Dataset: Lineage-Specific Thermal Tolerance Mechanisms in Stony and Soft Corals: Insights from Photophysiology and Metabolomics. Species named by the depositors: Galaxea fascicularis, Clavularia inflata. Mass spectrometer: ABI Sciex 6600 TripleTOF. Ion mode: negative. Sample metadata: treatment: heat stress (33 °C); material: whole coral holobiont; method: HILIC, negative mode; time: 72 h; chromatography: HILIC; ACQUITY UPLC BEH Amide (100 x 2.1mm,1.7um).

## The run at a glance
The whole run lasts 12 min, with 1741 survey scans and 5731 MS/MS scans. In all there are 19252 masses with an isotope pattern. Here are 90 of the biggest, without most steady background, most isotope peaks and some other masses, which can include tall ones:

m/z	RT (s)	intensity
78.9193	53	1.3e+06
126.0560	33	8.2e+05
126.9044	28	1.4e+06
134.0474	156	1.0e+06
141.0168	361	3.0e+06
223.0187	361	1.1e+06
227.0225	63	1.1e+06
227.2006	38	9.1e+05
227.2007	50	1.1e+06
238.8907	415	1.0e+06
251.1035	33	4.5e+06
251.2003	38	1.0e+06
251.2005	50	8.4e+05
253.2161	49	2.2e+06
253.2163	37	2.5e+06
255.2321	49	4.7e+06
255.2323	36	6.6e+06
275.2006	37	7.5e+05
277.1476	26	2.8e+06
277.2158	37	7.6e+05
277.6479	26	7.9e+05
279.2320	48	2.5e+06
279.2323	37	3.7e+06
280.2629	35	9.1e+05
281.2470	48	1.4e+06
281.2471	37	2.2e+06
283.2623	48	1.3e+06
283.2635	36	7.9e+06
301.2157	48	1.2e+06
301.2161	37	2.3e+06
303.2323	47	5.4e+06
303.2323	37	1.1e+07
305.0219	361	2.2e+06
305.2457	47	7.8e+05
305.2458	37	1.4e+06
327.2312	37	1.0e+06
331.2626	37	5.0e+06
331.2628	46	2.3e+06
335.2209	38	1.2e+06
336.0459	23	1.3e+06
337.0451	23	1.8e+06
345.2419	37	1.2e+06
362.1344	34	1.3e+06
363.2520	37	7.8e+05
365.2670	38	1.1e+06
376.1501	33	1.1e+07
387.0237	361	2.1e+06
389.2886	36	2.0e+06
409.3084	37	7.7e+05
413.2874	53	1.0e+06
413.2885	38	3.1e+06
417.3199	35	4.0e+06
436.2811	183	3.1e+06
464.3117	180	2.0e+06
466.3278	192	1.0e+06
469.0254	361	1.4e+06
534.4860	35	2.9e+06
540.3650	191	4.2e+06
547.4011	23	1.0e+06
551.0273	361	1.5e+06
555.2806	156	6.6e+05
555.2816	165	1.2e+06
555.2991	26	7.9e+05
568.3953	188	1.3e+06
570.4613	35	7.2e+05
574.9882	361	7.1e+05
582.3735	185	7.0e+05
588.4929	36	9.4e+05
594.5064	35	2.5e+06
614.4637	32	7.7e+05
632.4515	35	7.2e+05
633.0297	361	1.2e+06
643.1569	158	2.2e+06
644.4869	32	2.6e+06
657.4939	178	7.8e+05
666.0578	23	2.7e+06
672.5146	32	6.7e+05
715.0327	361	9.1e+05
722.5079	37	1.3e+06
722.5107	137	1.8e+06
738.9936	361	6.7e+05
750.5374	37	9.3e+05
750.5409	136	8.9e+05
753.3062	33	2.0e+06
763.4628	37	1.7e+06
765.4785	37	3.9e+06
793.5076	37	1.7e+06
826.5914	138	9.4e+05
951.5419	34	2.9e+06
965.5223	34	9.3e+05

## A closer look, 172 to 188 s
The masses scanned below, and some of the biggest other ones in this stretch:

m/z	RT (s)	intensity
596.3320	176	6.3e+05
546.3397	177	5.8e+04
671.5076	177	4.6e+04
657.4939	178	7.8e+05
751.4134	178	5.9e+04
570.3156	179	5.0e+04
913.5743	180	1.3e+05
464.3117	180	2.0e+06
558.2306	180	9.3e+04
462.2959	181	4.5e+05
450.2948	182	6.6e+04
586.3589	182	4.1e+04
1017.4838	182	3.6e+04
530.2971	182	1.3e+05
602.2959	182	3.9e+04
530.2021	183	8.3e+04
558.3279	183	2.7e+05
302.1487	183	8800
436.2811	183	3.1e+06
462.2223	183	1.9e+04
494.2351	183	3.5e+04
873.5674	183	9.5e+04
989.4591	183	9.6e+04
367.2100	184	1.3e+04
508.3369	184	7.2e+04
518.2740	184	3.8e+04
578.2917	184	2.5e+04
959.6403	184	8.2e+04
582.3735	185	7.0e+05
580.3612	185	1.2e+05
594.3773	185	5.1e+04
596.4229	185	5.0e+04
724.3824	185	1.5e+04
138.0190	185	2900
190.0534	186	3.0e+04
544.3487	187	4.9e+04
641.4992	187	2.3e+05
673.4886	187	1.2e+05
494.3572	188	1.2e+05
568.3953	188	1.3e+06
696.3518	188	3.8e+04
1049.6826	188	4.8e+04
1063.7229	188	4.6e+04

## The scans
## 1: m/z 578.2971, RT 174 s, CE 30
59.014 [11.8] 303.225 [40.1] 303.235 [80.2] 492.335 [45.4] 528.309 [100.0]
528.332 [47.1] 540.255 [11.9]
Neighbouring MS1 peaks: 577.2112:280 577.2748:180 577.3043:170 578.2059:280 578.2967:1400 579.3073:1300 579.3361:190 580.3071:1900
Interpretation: Best ion formula, uncertain: C28H50ClNO7P-. (p = 0.78). Likely class: Glycerophospholipids. This scan alone may not settle the call.
Peak formulas, by exact mass:
303.235 = C20H31O2-
59.014 = C2H3O2-

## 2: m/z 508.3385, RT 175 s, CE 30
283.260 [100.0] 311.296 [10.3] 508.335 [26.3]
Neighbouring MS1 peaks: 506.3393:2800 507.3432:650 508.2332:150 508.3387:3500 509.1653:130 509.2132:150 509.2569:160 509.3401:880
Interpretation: The ion is C25H51NO7P-. This scan alone may not settle the call.

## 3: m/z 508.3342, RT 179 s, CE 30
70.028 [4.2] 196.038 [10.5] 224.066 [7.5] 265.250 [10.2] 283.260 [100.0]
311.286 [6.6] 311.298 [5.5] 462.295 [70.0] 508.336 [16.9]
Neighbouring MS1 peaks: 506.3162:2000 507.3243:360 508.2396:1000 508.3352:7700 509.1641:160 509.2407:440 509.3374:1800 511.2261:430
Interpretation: Best ion formula, uncertain: C25H51NO7P-.

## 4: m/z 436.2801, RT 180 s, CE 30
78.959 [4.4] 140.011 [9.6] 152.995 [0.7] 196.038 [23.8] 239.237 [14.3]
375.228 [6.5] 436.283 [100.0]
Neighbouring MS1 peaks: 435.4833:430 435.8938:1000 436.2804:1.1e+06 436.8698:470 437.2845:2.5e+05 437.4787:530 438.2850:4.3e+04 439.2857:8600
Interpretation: The ion is C21H43NO6P-. (p = 1.00). Likely class: Glycerophospholipids.
Peak formulas, by exact mass:
436.283 = precursor
375.228 = C19H36O5P-
239.237 = C16H31O-
196.038 = C5H11NO5P-
140.011 = C2H7NO4P-
78.959 = O3P-

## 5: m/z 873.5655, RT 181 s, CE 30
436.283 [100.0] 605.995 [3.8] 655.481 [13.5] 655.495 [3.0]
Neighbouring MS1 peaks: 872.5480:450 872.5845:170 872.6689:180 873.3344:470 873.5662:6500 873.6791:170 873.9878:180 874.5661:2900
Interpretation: Likely the lipid LPE O-16:1 (C21H44NO6P, [2M-H]-). This ion alone may not settle the call. (p = 0.87)

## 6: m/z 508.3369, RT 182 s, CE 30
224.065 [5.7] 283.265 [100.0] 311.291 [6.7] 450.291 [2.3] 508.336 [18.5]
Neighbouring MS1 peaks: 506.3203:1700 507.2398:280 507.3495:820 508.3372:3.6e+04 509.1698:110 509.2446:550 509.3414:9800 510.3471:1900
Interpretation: Ion C25H51NO7P-, likely [M-H]- of C25H52NO7P; structure open. (p = 0.92). Likely class: Glycerophospholipids. This scan alone may not settle the call.
Peak formulas, by exact mass:
508.336 = precursor
283.265 = C18H35O2-
Candidates for C25H52NO7P [M-H]-, with the chance of each:
0.43 CCCCCCCCCCCCCCCCCC(=O)OCC(O)COP(=O)(O)OCCN(C)C
0.57 not listed

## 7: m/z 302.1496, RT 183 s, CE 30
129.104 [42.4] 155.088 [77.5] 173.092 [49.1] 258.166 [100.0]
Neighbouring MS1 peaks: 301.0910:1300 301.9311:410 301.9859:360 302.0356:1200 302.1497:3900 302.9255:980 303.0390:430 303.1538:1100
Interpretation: Best ion formula, uncertain: C16H20N3O3-. Some main peaks are unassigned, so the spectrum may be mixed.

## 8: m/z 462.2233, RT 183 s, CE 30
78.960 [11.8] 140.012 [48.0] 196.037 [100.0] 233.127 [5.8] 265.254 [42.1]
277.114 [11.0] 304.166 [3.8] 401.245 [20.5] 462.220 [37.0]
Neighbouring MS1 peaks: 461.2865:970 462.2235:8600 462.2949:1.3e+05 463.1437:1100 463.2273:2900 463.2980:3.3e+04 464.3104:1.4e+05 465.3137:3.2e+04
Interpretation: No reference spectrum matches. Formula candidates: C21H37NO8P-, score 0.63. The first would be C21H38NO8P as [M-H]-. Under C21H37NO8P-: peaks explained: 265.254 C18H33O-, 196.037 C5H11NO5P-, 140.012 C2H7NO4P-, 78.960 O3P-. The spectrum may be mixed.

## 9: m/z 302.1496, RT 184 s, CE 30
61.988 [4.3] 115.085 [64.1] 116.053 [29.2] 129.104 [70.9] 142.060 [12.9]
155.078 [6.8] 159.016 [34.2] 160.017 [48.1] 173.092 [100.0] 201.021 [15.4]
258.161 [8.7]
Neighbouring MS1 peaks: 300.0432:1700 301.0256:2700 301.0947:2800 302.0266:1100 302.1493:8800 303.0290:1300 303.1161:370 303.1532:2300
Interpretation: [M-H]- of C16H21N3O3; probably Val-trp, CC(C)C(N)C(=O)NC(Cc1c[nH]c2ccccc12)C(=O)O or a near isomer. (p = 0.79). Likely class: Carboxylic acids and derivatives.
Peak formulas, by exact mass:
258.161 = C15H20N3O-
173.092 = C7H13N2O3-
129.104 = C6H13N2O-

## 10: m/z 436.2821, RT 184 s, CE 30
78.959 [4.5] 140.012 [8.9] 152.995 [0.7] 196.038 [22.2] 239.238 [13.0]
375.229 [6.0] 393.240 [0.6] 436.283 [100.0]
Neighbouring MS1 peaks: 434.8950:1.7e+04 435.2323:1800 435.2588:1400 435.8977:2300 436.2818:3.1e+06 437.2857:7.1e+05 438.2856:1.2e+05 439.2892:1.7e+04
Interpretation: Appears at about the same time as scan 5, and the two masses fit one molecule, C21H44NO6P, as [2M-H]- there and [M-H]- here. The ion is then C21H43NO6P-.
Peak formulas, by exact mass:
436.283 = precursor
375.229 = C19H36O5P-
239.238 = C16H31O-
196.038 = C5H11NO5P-
140.012 = C2H7NO4P-
78.959 = O3P-

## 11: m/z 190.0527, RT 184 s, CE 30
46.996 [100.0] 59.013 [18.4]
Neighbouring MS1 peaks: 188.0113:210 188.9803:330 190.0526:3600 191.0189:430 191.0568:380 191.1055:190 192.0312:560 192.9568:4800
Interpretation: Best ion formula, uncertain: C7H12NO3S-. (p = 0.80).
Peak formulas, by exact mass:
59.013 = C2H3O2-
46.996 = CH3S-
Candidates for C7H13NO3S [M-H]-, with the chance of each:
0.15 N-acetyl-dl-methionine, CSCCC(NC(C)=O)C(=O)O
0.05 N-Acetyl-dl-penicillamine, CC(=O)NC(C(=O)O)C(C)(C)S
0.80 not listed

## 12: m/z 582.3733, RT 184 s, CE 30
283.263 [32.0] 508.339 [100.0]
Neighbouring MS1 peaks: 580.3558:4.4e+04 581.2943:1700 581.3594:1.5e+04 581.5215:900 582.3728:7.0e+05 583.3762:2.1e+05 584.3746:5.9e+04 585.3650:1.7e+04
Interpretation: Likely the lipid LPC 18:0 (C26H54NO7P, [M+CH3COO]-). (p = 0.80).
Peak formulas, by exact mass:
508.339 = C25H51NO7P-
283.263 = C18H35O2-

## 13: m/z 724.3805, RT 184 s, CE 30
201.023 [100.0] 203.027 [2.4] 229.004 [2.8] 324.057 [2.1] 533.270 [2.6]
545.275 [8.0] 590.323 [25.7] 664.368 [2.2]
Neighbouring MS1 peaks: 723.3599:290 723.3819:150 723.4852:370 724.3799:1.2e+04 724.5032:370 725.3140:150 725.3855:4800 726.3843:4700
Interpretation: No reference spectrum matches. Formula candidates: C37H59NO11P-, score 0.44.

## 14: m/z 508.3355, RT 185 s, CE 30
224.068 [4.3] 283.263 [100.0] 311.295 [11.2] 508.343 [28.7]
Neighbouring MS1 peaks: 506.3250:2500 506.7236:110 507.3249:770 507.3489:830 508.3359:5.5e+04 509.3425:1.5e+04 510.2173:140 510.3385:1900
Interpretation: Elutes with scan 12, whose fragments include this mass, so it may be a piece broken off in the ion source. Without that clue: A weak lead: LPE 20:0, C25H52NO7P, [M-H]-. (p = 0.57).
Peak formulas, by exact mass:
508.343 = precursor
311.295 = C20H39O2-
283.263 = C18H35O2-
224.068 = C7H15NO5P-

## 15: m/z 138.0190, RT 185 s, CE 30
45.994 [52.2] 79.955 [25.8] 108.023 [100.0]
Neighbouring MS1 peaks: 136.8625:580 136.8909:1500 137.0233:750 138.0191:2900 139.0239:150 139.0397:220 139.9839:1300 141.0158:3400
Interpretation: The ion is C6H4NO3-. This scan alone may not settle the call. Some main peaks are unassigned, so the spectrum may be mixed.

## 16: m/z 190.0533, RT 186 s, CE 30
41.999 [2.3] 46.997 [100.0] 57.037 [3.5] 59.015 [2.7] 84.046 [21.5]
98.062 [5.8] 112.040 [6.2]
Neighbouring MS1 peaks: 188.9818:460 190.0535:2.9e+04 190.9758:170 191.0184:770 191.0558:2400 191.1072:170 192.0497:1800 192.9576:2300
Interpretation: [M-H]- of N-acetyl-dl-methionine (C7H13NO3S); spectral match. CSCCC(N=C(C)O)C(=O)O. Compound class: Carboxylic acids and derivatives.
Peak formulas, by exact mass:
112.040 = C5H6NO2-
98.062 = C5H8NO-
84.046 = C4H6NO-
46.997 = CH3S-

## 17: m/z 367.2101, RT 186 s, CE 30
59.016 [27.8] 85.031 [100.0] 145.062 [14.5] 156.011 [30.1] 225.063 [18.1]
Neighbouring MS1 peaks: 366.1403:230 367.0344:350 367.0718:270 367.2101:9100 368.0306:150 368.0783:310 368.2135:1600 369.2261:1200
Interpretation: The ion is C20H31O6-. (p = 0.93).
Peak formulas, by exact mass:
85.031 = C4H5O2-

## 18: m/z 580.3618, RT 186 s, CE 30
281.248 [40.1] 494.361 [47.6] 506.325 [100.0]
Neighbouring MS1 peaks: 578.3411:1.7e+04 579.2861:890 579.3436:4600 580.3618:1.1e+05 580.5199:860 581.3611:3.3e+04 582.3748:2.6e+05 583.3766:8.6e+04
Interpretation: A weak lead: LPC 18:1, C26H52NO7P, [M+CH3COO]-. (p = 0.54).
Peak formulas, by exact mass:
506.325 = C25H49NO7P-
494.361 = C25H53NO6P-
281.248 = C18H33O2-

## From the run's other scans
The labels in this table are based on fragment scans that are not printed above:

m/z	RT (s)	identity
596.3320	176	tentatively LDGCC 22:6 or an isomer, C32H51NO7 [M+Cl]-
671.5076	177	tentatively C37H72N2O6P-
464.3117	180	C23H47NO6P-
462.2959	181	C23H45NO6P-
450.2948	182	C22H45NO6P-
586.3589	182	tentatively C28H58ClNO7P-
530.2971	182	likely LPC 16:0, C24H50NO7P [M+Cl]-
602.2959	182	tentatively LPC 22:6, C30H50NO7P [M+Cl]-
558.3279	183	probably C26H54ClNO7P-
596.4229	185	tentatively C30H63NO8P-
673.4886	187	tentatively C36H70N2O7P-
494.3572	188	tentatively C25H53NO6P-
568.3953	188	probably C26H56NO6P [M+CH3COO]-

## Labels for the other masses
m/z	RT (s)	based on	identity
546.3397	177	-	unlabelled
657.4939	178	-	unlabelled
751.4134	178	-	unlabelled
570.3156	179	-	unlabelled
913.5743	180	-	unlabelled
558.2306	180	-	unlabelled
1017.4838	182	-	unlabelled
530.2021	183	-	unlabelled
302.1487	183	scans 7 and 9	likely Val-trp or an isomer, C16H21N3O3 [M-H]-
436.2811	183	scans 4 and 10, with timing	probably [M-H]- of the molecule that gives 873.5674 (likely LPE O-16:1)
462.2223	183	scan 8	unlabelled
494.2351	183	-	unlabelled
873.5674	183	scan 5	likely LPE O-16:1, C21H44NO6P [2M-H]-
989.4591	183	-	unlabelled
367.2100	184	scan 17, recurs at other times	C20H31O6- (perhaps background, or a peak's tail)
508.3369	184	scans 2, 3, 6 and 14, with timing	tentatively LPE 20:0, C25H52NO7P [M-H]-, though it may just be an in-source fragment of the molecule that gives 582.3735 (likely LPC 18:0)
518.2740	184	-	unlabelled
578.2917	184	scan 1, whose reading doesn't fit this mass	unlabelled
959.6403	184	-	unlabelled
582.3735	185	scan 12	likely LPC 18:0, C26H54NO7P [M+CH3COO]-
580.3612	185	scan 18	tentatively LPC 18:1, C26H52NO7P [M+CH3COO]-
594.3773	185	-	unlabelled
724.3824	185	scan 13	unlabelled
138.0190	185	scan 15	probably C6H4NO3- (the spectrum may be mixed)
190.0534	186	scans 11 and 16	putatively N-acetyl-dl-methionine, C7H13NO3S [M-H]-
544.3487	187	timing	probably [M+Cl]- of the molecule that gives 568.3953 (C26H56NO6P)
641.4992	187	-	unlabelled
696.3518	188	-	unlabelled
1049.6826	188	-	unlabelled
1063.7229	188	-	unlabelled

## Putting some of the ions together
- At 183 s, 2 masses probably come from one molecule, likely LPE O-16:1 (C21H44NO6P): 873.5674 [2M-H]- and 436.2811 [M-H]-.
- At 188 s, 2 masses probably come from one molecule, C26H56NO6P: 568.3953 [M+CH3COO]- and 544.3487 [M+Cl]-.